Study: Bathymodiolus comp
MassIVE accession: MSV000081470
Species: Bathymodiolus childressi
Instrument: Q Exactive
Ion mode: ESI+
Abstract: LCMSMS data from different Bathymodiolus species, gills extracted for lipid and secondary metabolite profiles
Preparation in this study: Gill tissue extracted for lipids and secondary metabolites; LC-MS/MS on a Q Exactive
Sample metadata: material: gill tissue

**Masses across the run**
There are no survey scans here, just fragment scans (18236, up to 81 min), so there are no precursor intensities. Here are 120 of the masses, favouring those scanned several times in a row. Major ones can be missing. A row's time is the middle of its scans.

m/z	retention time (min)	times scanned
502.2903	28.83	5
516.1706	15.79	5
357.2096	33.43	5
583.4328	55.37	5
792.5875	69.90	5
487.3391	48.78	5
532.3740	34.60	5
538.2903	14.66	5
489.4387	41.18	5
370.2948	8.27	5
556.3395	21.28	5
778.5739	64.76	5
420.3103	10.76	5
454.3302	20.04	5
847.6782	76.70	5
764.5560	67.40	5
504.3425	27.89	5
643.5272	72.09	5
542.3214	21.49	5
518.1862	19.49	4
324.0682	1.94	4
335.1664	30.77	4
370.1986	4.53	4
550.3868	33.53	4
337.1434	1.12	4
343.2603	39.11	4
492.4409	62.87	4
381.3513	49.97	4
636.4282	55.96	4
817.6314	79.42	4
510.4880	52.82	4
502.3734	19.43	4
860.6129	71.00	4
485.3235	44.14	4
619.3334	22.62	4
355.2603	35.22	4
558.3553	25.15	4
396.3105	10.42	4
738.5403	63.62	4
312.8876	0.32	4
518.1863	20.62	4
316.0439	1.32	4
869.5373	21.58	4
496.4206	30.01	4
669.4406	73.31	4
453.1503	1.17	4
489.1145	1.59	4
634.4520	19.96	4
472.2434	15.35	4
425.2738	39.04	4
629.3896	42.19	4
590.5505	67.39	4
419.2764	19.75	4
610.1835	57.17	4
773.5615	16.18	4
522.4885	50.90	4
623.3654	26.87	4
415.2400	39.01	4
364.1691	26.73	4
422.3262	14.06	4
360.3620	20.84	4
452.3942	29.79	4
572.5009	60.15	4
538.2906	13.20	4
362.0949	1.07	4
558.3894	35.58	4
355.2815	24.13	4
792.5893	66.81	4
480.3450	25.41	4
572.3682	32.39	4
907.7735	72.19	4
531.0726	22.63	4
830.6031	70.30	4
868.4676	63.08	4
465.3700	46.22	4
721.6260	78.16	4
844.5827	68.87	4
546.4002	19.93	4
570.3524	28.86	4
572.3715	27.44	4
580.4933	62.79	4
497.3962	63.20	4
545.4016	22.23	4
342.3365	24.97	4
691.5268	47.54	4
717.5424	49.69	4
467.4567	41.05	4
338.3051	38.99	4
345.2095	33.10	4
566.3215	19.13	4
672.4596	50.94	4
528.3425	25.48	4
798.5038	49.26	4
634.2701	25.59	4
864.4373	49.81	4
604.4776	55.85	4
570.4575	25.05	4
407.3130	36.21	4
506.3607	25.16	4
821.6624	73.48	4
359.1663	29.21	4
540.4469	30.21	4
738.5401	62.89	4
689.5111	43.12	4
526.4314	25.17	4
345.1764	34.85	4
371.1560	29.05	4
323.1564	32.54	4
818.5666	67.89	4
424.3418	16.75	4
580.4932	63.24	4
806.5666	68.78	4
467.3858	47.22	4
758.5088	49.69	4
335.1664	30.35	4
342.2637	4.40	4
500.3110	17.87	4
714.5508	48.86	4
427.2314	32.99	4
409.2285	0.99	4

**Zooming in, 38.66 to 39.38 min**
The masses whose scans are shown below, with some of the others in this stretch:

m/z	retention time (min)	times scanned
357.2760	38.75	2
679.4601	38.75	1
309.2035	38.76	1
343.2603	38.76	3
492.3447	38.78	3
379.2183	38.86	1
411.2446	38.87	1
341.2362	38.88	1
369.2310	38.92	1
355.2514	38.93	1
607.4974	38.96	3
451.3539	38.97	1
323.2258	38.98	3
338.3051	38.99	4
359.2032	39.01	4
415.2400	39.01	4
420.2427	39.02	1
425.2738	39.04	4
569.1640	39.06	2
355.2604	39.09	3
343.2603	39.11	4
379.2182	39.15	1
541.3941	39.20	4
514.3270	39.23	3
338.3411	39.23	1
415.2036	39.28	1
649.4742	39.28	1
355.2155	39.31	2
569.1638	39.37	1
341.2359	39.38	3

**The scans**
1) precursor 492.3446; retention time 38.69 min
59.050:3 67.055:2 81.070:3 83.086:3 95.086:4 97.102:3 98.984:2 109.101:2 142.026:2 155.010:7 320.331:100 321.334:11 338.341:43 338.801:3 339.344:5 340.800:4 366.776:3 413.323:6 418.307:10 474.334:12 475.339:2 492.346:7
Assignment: Ion formula C25H51NO6P+; adduct and structure open.

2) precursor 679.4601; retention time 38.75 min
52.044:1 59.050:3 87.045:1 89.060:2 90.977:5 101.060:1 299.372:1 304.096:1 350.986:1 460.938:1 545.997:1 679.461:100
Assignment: Ion formula C33H68NaO12+; adduct and structure open. Another ion of the same compound would help confirm this.

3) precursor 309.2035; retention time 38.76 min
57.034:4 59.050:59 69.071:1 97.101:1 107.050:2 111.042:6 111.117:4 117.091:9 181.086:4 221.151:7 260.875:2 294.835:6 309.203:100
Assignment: Tentatively 2,2,4-Trimethyl-1,3-pentadienol diisobutyrate, CC(C)C(=O)OCC(C)(C)C(OC(=O)C(C)C)C(C)C or a related isomer (C16H30O4, [M+Na]+).
Structure candidates for C16H30O4 [M+Na]+, most likely first: 30% 2,2,4-Trimethyl-1,3-pentadienol diisobutyrate, CC(C)C(=O)OCC(C)(C)C(OC(=O)C(C)C)C(C)C; 70% not listed
Fragment ions: 57.034 C3H5O+; 59.050 C3H7O+; 111.042 C4H8NaO2+; 111.117 C8H15+; 117.091 C6H13O2+; 309.203 precursor

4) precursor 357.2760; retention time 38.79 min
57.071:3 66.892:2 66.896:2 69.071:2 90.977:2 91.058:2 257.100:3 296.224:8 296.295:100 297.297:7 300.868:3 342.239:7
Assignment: Best ion formula, uncertain: C22H38NaO2+. Another ion of the same compound would help confirm this. Some main peaks are unassigned, so the spectrum may be mixed.

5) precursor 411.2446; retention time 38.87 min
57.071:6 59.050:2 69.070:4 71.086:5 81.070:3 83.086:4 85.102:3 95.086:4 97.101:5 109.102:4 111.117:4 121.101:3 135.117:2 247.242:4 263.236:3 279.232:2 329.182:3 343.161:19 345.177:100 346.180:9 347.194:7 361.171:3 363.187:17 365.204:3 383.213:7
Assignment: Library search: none. Candidate ion formulas, none certain: C26H36O2P+ 0.09.

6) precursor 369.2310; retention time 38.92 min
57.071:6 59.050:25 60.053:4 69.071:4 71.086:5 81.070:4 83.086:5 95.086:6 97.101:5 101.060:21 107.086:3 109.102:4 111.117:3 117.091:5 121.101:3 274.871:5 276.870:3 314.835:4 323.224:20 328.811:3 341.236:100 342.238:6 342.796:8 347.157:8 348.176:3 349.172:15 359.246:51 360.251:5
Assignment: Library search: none. No formula scored well. By mass alone: 117.091 C6H13O2+, 101.060 C5H9O2+, 97.101 C7H13+, 95.086 C7H11+, 83.086 C6H11+, 71.086 C5H11+.

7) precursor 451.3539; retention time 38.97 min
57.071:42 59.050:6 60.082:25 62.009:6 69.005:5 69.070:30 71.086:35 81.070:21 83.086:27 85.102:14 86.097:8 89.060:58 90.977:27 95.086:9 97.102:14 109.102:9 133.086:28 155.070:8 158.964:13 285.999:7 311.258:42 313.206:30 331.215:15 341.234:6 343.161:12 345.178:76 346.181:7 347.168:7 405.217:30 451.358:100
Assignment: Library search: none. No formula scored well. By mass alone: 155.070 C8H11O3+, 133.086 C6H13O3+, 109.102 C8H13+, 97.102 C7H13+, 95.086 C7H11+, 89.060 C4H9O2+, 86.097 C5H12N+, 85.102 C6H13+, 83.086 C6H11+, 81.070 C6H9+, 71.086 C5H11+, 69.070 C5H9+, 59.050 C3H7O+. Commonly read as 133.086 (polyethylene glycol unit), 89.060 (polyethylene glycol unit), though other structures fit.

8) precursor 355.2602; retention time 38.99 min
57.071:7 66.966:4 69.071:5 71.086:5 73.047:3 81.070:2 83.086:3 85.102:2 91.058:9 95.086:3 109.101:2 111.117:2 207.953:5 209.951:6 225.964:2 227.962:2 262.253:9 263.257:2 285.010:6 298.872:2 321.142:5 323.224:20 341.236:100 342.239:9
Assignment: Best ion formula, uncertain: C22H36NaO2+. Another ion of the same compound would help confirm this. Some main peaks are unassigned, so the spectrum may be mixed.

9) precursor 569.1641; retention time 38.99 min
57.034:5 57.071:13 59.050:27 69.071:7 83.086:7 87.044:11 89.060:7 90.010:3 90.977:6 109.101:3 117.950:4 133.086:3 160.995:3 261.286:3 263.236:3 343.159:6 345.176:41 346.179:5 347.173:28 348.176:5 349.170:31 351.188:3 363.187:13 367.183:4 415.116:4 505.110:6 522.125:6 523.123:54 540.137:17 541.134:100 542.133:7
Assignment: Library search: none. No formula scored well. Losses from the precursor: C2H4 to 541.134. By mass alone: 89.060 C4H9O2+, 87.044 C4H7O2+, 83.086 C6H11+, 69.071 C5H9+.

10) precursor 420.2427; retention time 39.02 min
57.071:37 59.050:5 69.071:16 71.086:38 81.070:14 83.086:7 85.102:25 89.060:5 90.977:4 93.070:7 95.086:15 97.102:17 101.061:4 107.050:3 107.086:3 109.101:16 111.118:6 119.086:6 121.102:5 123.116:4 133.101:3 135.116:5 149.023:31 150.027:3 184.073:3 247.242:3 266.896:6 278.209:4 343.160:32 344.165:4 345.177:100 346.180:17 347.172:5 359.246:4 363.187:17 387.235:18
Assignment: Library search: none. No formula scored well. By mass alone: 119.086 C9H11+, 111.118 C8H15+, 109.101 C8H13+, 97.102 C7H13+, 95.086 C7H11+, 93.070 C7H9+, 85.102 C6H13+, 83.086 C6H11+, 81.070 C6H9+, 71.086 C5H11+, 69.071 C5H9+.

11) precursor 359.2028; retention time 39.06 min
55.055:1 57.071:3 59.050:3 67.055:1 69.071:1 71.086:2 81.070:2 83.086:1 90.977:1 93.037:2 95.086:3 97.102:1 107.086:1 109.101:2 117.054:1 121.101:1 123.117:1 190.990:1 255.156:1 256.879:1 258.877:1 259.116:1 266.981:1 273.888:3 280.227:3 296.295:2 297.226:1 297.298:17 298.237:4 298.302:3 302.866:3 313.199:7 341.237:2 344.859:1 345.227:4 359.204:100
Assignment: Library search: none. No formula scored well. Losses from the precursor: CH2O2 to 313.199. By mass alone: 121.101 C9H13+, 109.101 C8H13+, 97.102 C7H13+, 95.086 C7H11+, 83.086 C6H11+, 81.070 C6H9+, 71.086 C5H11+, 69.071 C5H9+, 67.055 C5H7+, 59.050 C3H7O+.

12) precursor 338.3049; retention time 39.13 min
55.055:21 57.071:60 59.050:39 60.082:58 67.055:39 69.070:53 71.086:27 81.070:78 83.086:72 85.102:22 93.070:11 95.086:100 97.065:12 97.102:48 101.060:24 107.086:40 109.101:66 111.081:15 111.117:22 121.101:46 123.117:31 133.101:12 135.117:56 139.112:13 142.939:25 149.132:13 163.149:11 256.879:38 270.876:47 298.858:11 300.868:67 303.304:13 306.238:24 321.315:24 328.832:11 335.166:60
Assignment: Ion formula C21H40NO2+; adduct and structure open.
Fragment ions: 55.055 C4H7+; 57.071 C4H9+; 59.050 C3H7O+; 67.055 C5H7+; 69.070 C5H9+; 71.086 C5H11+; 81.070 C6H9+; 83.086 C6H11+; 85.102 C6H13+; 93.070 C7H9+; 95.086 C7H11+; 97.065 C6H9O+; 97.102 C7H13+; 101.060 C5H9O2+; 107.086 C8H11+; 109.101 C8H13+; 111.081 C7H11O+; 111.117 C8H15+; 121.101 C9H13+; 123.117 C9H15+; 133.101 C10H13+; 135.117 C10H15+; 139.112 C9H15O+; 149.132 C11H17+; 163.149 C12H19+

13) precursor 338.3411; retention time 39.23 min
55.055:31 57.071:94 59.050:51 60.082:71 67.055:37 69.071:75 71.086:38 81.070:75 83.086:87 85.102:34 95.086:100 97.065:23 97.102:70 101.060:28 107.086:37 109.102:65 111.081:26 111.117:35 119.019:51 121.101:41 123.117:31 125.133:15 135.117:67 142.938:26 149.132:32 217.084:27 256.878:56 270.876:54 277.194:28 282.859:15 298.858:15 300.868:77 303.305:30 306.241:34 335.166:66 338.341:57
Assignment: Ion formula C22H44NO+; adduct and structure open. May be an in-source fragment.
Fragment ions: 55.055 C4H7+; 57.071 C4H9+; 59.050 C3H7O+; 60.082 C3H10N+; 67.055 C5H7+; 69.071 C5H9+; 71.086 C5H11+; 81.070 C6H9+; 83.086 C6H11+; 85.102 C6H13+; 95.086 C7H11+; 97.065 C6H9O+; 97.102 C7H13+; 107.086 C8H11+; 109.102 C8H13+; 111.081 C7H11O+; 111.117 C8H15+; 121.101 C9H13+; 123.117 C9H15+; 125.133 C9H17+; 135.117 C10H15+; 149.132 C11H17+; 303.305 C22H39+; 338.341 precursor

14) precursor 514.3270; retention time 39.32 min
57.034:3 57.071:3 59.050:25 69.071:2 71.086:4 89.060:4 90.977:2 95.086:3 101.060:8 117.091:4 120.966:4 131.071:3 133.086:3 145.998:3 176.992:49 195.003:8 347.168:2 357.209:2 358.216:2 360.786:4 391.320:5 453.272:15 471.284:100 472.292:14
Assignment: Tentatively the lipid LPE O-20:2 (C25H50NO6P, [M+Na]+).
Fragment ions: 59.050 C3H7O+; 71.086 C5H11+; 101.060 C5H9O2+; 176.992 C3H7NaO5P+; 195.003 C3H9NaO6P+; 391.320 C23H44NaO3+; 471.284 C23H45NaO6P+

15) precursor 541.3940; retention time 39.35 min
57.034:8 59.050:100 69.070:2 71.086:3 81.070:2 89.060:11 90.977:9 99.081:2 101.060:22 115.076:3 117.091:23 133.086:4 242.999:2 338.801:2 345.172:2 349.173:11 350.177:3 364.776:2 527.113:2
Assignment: Tentatively PPG (9), CC(O)COC(C)COC(C)COC(C)COC(C)COC(C)COC(C)COC(C)COC(C)CO (C27H56O10, [M+H]+).
Structure candidates for C27H56O10 [M+H]+, most likely first: 61% PPG (9), CC(O)COC(C)COC(C)COC(C)COC(C)COC(C)COC(C)COC(C)COC(C)CO; 39% not listed
Fragment ions: 57.034 C3H5O+; 59.050 C3H7O+; 89.060 C4H9O2+; 101.060 C5H9O2+; 117.091 C6H13O2+

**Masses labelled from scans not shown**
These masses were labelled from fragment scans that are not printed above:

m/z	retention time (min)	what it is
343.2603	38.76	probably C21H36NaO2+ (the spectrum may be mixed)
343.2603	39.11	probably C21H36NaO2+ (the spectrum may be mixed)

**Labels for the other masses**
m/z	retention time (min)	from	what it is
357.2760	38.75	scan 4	tentatively C22H38NaO2+ (the spectrum may be mixed)
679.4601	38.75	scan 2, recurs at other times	probably C33H68NaO12+ (perhaps background, or a peak's tail)
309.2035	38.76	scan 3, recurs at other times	tentatively 2,2,4-Trimethyl-1,3-pentadienol diisobutyrate or an isomer, C16H30O4 [M+Na]+, usually a lab contaminant (perhaps background, or a peak's tail)
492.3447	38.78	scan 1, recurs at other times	probably C25H51NO6P+ (perhaps background, or a peak's tail)
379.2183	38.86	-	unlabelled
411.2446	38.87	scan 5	unlabelled
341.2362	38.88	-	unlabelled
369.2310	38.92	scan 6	unlabelled
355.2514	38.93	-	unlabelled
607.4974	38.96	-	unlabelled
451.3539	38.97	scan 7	unlabelled
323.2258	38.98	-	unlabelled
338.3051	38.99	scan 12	C21H40NO2+
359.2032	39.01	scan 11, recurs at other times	unlabelled (perhaps background, or a peak's tail)
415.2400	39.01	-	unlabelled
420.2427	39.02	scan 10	unlabelled
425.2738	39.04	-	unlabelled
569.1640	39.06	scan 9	unlabelled
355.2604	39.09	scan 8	tentatively C22H36NaO2+ (the spectrum may be mixed)
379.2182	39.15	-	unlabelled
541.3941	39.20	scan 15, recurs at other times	tentatively PPG (9), C27H56O10 [M+H]+, usually a lab contaminant (perhaps background, or a peak's tail)
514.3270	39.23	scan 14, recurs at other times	tentatively LPE O-20:2, C25H50NO6P [M+Na]+ (perhaps background, or a peak's tail)
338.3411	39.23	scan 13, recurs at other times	C22H44NO+ (perhaps background, or a peak's tail)
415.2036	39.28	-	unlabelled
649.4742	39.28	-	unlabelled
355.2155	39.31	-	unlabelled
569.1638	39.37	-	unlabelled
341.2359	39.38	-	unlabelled